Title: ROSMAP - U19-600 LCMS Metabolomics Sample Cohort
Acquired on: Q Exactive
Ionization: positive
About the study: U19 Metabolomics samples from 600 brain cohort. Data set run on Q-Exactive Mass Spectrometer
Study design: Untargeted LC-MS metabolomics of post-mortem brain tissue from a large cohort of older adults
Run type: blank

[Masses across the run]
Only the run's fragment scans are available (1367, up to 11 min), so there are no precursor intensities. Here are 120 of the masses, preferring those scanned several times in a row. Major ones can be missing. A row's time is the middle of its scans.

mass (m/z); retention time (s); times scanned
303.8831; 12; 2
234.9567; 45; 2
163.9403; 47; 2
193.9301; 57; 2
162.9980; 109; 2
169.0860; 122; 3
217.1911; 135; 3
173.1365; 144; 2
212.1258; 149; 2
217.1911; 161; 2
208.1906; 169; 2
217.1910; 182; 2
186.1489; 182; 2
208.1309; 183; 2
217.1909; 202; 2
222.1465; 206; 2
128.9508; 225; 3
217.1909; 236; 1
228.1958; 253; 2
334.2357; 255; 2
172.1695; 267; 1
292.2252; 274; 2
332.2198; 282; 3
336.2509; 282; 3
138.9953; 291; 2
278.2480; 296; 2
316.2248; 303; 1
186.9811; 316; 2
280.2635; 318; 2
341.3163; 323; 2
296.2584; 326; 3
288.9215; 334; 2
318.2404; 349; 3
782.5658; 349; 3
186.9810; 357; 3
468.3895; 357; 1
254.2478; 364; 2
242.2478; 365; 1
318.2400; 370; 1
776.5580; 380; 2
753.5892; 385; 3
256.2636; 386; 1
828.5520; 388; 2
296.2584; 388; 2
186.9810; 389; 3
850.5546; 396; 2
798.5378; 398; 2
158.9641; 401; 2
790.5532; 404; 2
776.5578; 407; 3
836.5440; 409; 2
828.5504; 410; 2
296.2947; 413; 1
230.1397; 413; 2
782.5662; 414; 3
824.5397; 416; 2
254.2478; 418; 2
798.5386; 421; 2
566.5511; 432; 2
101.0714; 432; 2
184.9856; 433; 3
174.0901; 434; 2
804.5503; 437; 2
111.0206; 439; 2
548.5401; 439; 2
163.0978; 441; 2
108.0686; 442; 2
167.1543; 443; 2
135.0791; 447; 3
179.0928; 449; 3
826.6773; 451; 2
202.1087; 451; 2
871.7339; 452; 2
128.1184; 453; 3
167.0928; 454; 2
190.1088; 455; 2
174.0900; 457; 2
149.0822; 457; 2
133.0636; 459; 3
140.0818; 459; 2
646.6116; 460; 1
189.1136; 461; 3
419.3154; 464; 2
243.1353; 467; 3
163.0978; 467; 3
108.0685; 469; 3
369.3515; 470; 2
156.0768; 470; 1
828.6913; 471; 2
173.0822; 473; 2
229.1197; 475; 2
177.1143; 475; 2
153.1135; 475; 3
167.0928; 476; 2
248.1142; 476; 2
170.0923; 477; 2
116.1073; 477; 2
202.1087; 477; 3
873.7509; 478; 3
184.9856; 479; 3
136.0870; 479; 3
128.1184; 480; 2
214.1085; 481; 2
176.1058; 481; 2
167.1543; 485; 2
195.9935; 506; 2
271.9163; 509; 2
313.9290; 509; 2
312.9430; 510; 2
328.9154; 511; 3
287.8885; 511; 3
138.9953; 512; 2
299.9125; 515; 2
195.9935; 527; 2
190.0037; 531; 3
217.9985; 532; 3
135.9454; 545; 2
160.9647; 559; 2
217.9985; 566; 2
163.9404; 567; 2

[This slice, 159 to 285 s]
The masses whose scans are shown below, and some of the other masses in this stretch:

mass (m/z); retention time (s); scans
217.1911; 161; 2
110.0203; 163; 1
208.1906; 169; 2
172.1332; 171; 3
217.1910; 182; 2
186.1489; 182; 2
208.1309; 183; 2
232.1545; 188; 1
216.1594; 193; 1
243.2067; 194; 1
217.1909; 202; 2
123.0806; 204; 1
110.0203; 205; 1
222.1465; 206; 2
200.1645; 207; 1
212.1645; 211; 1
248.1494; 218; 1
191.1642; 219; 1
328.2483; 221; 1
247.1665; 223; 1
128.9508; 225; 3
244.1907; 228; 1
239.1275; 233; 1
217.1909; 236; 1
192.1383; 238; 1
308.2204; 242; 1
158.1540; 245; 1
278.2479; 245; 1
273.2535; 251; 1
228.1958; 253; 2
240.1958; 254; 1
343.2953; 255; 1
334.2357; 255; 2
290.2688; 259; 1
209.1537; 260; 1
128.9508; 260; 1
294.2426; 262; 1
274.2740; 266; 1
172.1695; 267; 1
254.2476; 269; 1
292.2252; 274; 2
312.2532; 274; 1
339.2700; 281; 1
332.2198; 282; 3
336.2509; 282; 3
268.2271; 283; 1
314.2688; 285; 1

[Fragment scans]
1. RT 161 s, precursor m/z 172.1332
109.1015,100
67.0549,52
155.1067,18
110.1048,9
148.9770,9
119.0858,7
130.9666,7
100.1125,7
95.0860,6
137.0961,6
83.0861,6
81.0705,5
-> C9H18NO2+; most likely C9H14O2 as [M+NH4]+. No structure assigned.
Peaks:
- m/z 155.1067 C9H15O2+ (loss of NH3)
- m/z 137.0961 C9H13O+ (loss of H2O + NH3)
- m/z 119.0858 C9H11+ (loss of 2 H2O + NH3)
- m/z 109.1015 C8H13+ (loss of CH5NO2)
- m/z 95.0860 C7H11+ (loss of C2H7NO2)
- m/z 83.0861 C6H11+ (loss of C3H7NO2)
- m/z 81.0705 C6H9+ (loss of C3H9NO2)
- m/z 67.0549 C5H7+

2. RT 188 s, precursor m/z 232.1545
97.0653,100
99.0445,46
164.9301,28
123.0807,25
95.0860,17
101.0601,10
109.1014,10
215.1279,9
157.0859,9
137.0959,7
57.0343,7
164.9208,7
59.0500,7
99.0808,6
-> Composition C11H22NO4+; not identified further.
Peaks:
- m/z 215.1279 C11H19O4+ (loss of NH3)
- m/z 157.0859 C8H13O3+ (loss of C3H9NO)
- m/z 137.0959 C9H13O+
- m/z 123.0807 C8H11O+
- m/z 109.1014 C8H13+
- m/z 101.0601 C5H9O2+
- m/z 99.0808 C6H11O+
- m/z 99.0445 C5H7O2+
- m/z 97.0653 C6H9O+
- m/z 95.0860 C7H11+
- m/z 59.0500 C3H7O+
- m/z 57.0343 C3H5O+

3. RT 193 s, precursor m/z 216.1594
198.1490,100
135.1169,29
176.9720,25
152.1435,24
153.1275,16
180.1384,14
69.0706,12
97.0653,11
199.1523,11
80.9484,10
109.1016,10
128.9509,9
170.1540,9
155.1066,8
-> C11H22NO3+; most likely C11H21NO3 as [M+H]+. No structure assigned.
Peaks:
- m/z 198.1490 C11H20NO2+ (loss of H2O)
- m/z 180.1384 C11H18NO+ (loss of 2 H2O)
- m/z 170.1540 C10H20NO+ (loss of CH2O2)
- m/z 155.1066 C9H15O2+ (loss of C2H7NO)
- m/z 153.1275 C10H17O+ (loss of CH5NO2)
- m/z 152.1435 C10H18N+ (loss of CH2O2 + H2O)
- m/z 135.1169 C10H15+
- m/z 109.1016 C8H13+
- m/z 97.0653 C6H9O+
- m/z 69.0706 C5H9+
Ranked candidates for C11H21NO3 [M+H]+:
- 0.17 11-amino-11-oxoundecanoic acid, NC(=O)CCCCCCCCCC(=O)O (in silico)
- 0.83 something else

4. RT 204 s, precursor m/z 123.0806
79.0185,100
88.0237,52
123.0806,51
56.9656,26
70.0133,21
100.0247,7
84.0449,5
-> C8H11O+; most likely C8H10O as [M+H]+. No structure assigned.
Peaks:
- m/z 123.0806 C8H11O+ (precursor)
- m/z 79.0185 C5H3O+ (loss of C3H8)

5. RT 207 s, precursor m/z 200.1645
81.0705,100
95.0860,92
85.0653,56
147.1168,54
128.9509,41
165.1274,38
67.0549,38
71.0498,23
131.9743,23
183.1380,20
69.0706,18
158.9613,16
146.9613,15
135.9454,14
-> Composition C11H22NO2+; not identified further.
Peaks:
- m/z 183.1380 C11H19O2+ (loss of NH3)
- m/z 165.1274 C11H17O+ (loss of H2O + NH3)
- m/z 147.1168 C11H15+ (loss of 2 H2O + NH3)
- m/z 95.0860 C7H11+
- m/z 85.0653 C5H9O+
- m/z 81.0705 C6H9+
- m/z 71.0498 C4H7O+
- m/z 69.0706 C5H9+
- m/z 67.0549 C5H7+

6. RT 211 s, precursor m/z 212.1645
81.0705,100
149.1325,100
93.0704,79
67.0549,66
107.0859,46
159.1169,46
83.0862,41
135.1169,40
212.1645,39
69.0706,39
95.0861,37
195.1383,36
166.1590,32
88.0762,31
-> Composition C12H22NO2+; not identified further.
Peaks:
- m/z 212.1645 C12H22NO2+ (precursor)
- m/z 195.1383 C12H19O2+ (loss of NH3)
- m/z 166.1590 C11H20N+ (loss of CH2O2)
- m/z 159.1169 C12H15+ (loss of 2 H2O + NH3)
- m/z 149.1325 C11H17+ (loss of CH5NO2)
- m/z 135.1169 C10H15+ (loss of C2H7NO2)
- m/z 107.0859 C8H11+
- m/z 95.0861 C7H11+
- m/z 93.0704 C7H9+
- m/z 88.0762 C4H10NO+
- m/z 83.0862 C6H11+
- m/z 81.0705 C6H9+
- m/z 69.0706 C5H9+
- m/z 67.0549 C5H7+

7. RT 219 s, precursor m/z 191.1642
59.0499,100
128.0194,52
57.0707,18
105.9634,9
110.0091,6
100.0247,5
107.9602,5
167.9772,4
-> C10H23O3+; most likely C10H22O3 as [M+H]+. No structure assigned.
Peaks:
- m/z 59.0499 C3H7O+
- m/z 57.0707 C4H9+
Ranked candidates for C10H22O3 [M+H]+:
- 0.27 1-(1-butoxypropan-2-yloxy)propan-2-ol, CCCCOCC(C)OCC(C)O
- 0.05 2-(2-butoxypropoxy)propan-1-ol, CCCCOC(C)COC(C)CO
- 0.03 3-(3-butoxypropoxy)propan-1-ol, CCCCOCCCOCCCO (in silico)
- 0.03 1-(2-butoxypropoxy)propan-2-ol, CCCCOC(C)COCC(C)O
- 0.62 something else

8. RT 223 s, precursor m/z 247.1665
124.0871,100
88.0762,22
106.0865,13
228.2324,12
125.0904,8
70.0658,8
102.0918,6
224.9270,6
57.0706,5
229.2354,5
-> Composition C12H19N6+; not identified further.
Peaks:
- m/z 124.0871 C6H10N3+
- m/z 70.0658 C4H8N+
- m/z 57.0706 C4H9+

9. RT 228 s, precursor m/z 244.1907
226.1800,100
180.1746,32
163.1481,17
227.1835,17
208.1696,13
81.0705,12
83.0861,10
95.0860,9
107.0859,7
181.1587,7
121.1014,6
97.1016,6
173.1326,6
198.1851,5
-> C13H26NO3+; most likely C13H25NO3 as [M+H]+. No structure assigned.
Peaks:
- m/z 226.1800 C13H24NO2+ (loss of H2O)
- m/z 208.1696 C13H22NO+ (loss of 2 H2O)
- m/z 198.1851 C12H24NO+ (loss of CH2O2)
- m/z 181.1587 C12H21O+ (loss of CH5NO2)
- m/z 180.1746 C12H22N+ (loss of CH2O2 + H2O)
- m/z 173.1326 C13H17+
- m/z 163.1481 C12H19+
- m/z 121.1014 C9H13+
- m/z 107.0859 C8H11+
- m/z 97.1016 C7H13+
- m/z 95.0860 C7H11+
- m/z 83.0861 C6H11+
- m/z 81.0705 C6H9+
Ranked candidates for C13H25NO3 [M+H]+:
- 0.21 13-amino-13-oxotridecanoic acid, NC(=O)CCCCCCCCCCCC(=O)O (in silico)
- 0.79 something else

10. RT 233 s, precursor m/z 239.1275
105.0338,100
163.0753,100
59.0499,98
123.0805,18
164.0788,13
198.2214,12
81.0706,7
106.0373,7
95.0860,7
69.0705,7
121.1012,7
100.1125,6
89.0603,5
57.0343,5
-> C13H19O4+; most likely C13H18O4 as [M+H]+. No structure assigned.
Peaks:
- m/z 163.0753 C10H11O2+ (loss of C3H8O2)
- m/z 123.0805 C8H11O+
- m/z 121.1012 C9H13+
- m/z 105.0338 C7H5O+
- m/z 95.0860 C7H11+
- m/z 89.0603 C4H9O2+
- m/z 81.0706 C6H9+
- m/z 69.0705 C5H9+
- m/z 59.0499 C3H7O+
- m/z 57.0343 C3H5O+
Ranked candidates for C13H18O4 [M+H]+:
- 0.14 2-[2-(2-methoxyethoxy)ethoxy]-1-phenylethanone, COCCOCCOCC(=O)c1ccccc1
- 0.09 1-(2-hydroxypropoxy)propan-2-yl benzoate, CC(O)COCC(C)OC(=O)c1ccccc1
- 0.77 something else

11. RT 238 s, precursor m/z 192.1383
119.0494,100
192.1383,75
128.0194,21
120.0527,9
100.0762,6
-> Composition C12H18NO+; not identified further. Likely class: Benzene and substituted derivatives.
Peaks:
- m/z 192.1383 C12H18NO+ (precursor)
- m/z 119.0494 C8H7O+ (loss of C4H11N)
- m/z 100.0762 C5H10NO+ (loss of C7H8)

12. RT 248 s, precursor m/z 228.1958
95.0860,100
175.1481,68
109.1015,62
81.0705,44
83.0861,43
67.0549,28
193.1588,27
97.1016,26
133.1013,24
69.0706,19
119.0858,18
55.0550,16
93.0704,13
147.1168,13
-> Composition C13H26NO2+; not identified further. Likely class: Fatty Acyls.
Peaks:
- m/z 193.1588 C13H21O+ (loss of H2O + NH3)
- m/z 175.1481 C13H19+ (loss of 2 H2O + NH3)
- m/z 147.1168 C11H15+
- m/z 133.1013 C10H13+
- m/z 119.0858 C9H11+
- m/z 109.1015 C8H13+
- m/z 97.1016 C7H13+
- m/z 95.0860 C7H11+
- m/z 93.0704 C7H9+
- m/z 83.0861 C6H11+
- m/z 81.0705 C6H9+
- m/z 69.0706 C5H9+
- m/z 67.0549 C5H7+
- m/z 55.0550 C4H7+

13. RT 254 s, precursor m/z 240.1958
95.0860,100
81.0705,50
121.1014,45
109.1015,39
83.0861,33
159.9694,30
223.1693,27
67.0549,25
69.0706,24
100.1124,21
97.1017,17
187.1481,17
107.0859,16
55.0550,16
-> Composition C14H26NO2+; not identified further.
Peaks:
- m/z 223.1693 C14H23O2+ (loss of NH3)
- m/z 187.1481 C14H19+ (loss of 2 H2O + NH3)
- m/z 121.1014 C9H13+
- m/z 109.1015 C8H13+
- m/z 107.0859 C8H11+
- m/z 97.1017 C7H13+
- m/z 95.0860 C7H11+
- m/z 83.0861 C6H11+
- m/z 81.0705 C6H9+
- m/z 69.0706 C5H9+
- m/z 67.0549 C5H7+
- m/z 55.0550 C4H7+

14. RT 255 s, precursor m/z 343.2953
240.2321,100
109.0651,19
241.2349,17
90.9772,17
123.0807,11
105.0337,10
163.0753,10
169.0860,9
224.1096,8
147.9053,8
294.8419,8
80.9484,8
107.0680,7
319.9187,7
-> Composition C19H39N2O3+; not identified further.
Peaks:
- m/z 240.2321 C15H30NO+
- m/z 169.0860 C9H13O3+
- m/z 163.0753 C10H11O2+
- m/z 123.0807 C8H11O+
- m/z 109.0651 C7H9O+
- m/z 105.0337 C7H5O+

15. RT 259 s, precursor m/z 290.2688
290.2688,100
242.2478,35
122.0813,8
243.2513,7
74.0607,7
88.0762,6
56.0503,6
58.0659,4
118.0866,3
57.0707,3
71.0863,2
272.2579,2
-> Composition C16H36NO3+; not identified further. Likely class: Organonitrogen compounds.
Peaks:
- m/z 290.2688 C16H36NO3+ (precursor)
- m/z 272.2579 C16H34NO2+ (loss of H2O)
- m/z 242.2478 C15H32NO+ (loss of CH4O2)
- m/z 122.0813 C4H12NO3+
- m/z 118.0866 C5H12NO2+
- m/z 88.0762 C4H10NO+
- m/z 74.0607 C3H8NO+
- m/z 71.0863 C5H11+
- m/z 58.0659 C3H8N+
- m/z 57.0707 C4H9+
- m/z 56.0503 C3H6N+

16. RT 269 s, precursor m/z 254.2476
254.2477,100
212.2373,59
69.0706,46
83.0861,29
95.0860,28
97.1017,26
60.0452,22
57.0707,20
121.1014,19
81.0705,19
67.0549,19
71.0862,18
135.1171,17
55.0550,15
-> C16H32NO+; most likely C16H31NO as [M+H]+. No structure assigned.
Peaks:
- m/z 254.2477 C16H32NO+ (precursor)
- m/z 212.2373 C14H30N+ (loss of C2H2O)
- m/z 135.1171 C10H15+
- m/z 121.1014 C9H13+
- m/z 97.1017 C7H13+
- m/z 95.0860 C7H11+
- m/z 83.0861 C6H11+
- m/z 81.0705 C6H9+
- m/z 71.0862 C5H11+
- m/z 69.0706 C5H9+
- m/z 67.0549 C5H7+
- m/z 60.0452 C2H6NO+
- m/z 57.0707 C4H9+
- m/z 55.0550 C4H7+
Ranked candidates for C16H31NO [M+H]+:
- 0.10 N-[(E)-tetradec-2-enyl]acetamide, CCCCCCCCCCCC=CCNC(C)=O
- 0.90 something else

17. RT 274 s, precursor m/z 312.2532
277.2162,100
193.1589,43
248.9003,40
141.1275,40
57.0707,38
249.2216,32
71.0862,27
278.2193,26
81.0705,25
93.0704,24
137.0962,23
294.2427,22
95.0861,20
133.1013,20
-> Composition C18H34NO3+; not identified further.
Peaks:
- m/z 294.2427 C18H32NO2+ (loss of H2O)
- m/z 277.2162 C18H29O2+ (loss of H2O + NH3)
- m/z 249.2216 C17H29O+ (loss of CH5NO2)
- m/z 193.1589 C13H21O+
- m/z 141.1275 C9H17O+
- m/z 137.0962 C9H13O+
- m/z 133.1013 C10H13+
- m/z 95.0861 C7H11+
- m/z 93.0704 C7H9+
- m/z 81.0705 C6H9+
- m/z 71.0862 C5H11+
- m/z 57.0707 C4H9+

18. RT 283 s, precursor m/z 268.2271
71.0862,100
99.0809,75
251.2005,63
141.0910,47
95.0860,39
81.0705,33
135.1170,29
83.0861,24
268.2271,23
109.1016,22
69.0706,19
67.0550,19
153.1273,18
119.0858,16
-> Composition C16H30NO2+; not identified further.
Peaks:
- m/z 268.2271 C16H30NO2+ (precursor)
- m/z 251.2005 C16H27O2+ (loss of NH3)
- m/z 153.1273 C10H17O+
- m/z 141.0910 C8H13O2+
- m/z 135.1170 C10H15+
- m/z 119.0858 C9H11+
- m/z 109.1016 C8H13+
- m/z 99.0809 C6H11O+
- m/z 95.0860 C7H11+
- m/z 83.0861 C6H11+
- m/z 81.0705 C6H9+
- m/z 71.0862 C5H11+
- m/z 69.0706 C5H9+
- m/z 67.0550 C5H7+

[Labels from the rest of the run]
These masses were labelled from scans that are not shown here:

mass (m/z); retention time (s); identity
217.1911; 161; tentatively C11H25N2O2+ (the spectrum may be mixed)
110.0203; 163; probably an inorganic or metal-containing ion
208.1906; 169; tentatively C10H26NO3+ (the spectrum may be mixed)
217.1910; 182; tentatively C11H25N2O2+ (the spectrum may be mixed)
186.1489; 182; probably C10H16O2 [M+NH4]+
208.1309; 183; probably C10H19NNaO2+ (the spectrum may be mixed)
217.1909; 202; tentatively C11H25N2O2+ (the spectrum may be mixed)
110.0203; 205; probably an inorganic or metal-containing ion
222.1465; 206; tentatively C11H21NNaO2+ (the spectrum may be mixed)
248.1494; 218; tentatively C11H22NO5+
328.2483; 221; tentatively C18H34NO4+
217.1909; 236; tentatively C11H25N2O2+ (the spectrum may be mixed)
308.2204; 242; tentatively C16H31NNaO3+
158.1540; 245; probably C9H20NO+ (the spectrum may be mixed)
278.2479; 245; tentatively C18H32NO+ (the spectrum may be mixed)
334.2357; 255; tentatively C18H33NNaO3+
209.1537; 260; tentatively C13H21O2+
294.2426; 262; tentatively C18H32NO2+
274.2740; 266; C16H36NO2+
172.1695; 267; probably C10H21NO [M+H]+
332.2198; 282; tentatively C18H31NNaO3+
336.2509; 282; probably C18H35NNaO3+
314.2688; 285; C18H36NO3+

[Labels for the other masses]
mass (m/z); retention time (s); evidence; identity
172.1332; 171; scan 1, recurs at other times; probably C9H14O2 [M+NH4]+ (perhaps background, or a peak's tail)
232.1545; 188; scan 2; C11H22NO4+
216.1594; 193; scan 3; probably C11H21NO3 [M+H]+
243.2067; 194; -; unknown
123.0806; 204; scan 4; probably C8H10O [M+H]+
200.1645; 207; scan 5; C11H22NO2+
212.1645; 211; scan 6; C12H22NO2+
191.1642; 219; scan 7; probably C10H22O3 [M+H]+
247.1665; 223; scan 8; C12H19N6+
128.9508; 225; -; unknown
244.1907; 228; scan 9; probably C13H25NO3 [M+H]+
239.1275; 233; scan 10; probably C13H18O4 [M+H]+
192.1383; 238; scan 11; C12H18NO+
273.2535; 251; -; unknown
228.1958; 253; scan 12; C13H26NO2+
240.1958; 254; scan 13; C14H26NO2+
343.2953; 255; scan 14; C19H39N2O3+
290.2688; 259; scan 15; C16H36NO3+
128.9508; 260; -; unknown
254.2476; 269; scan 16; probably C16H31NO [M+H]+
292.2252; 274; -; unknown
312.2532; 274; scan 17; C18H34NO3+
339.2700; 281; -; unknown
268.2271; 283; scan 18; C16H30NO2+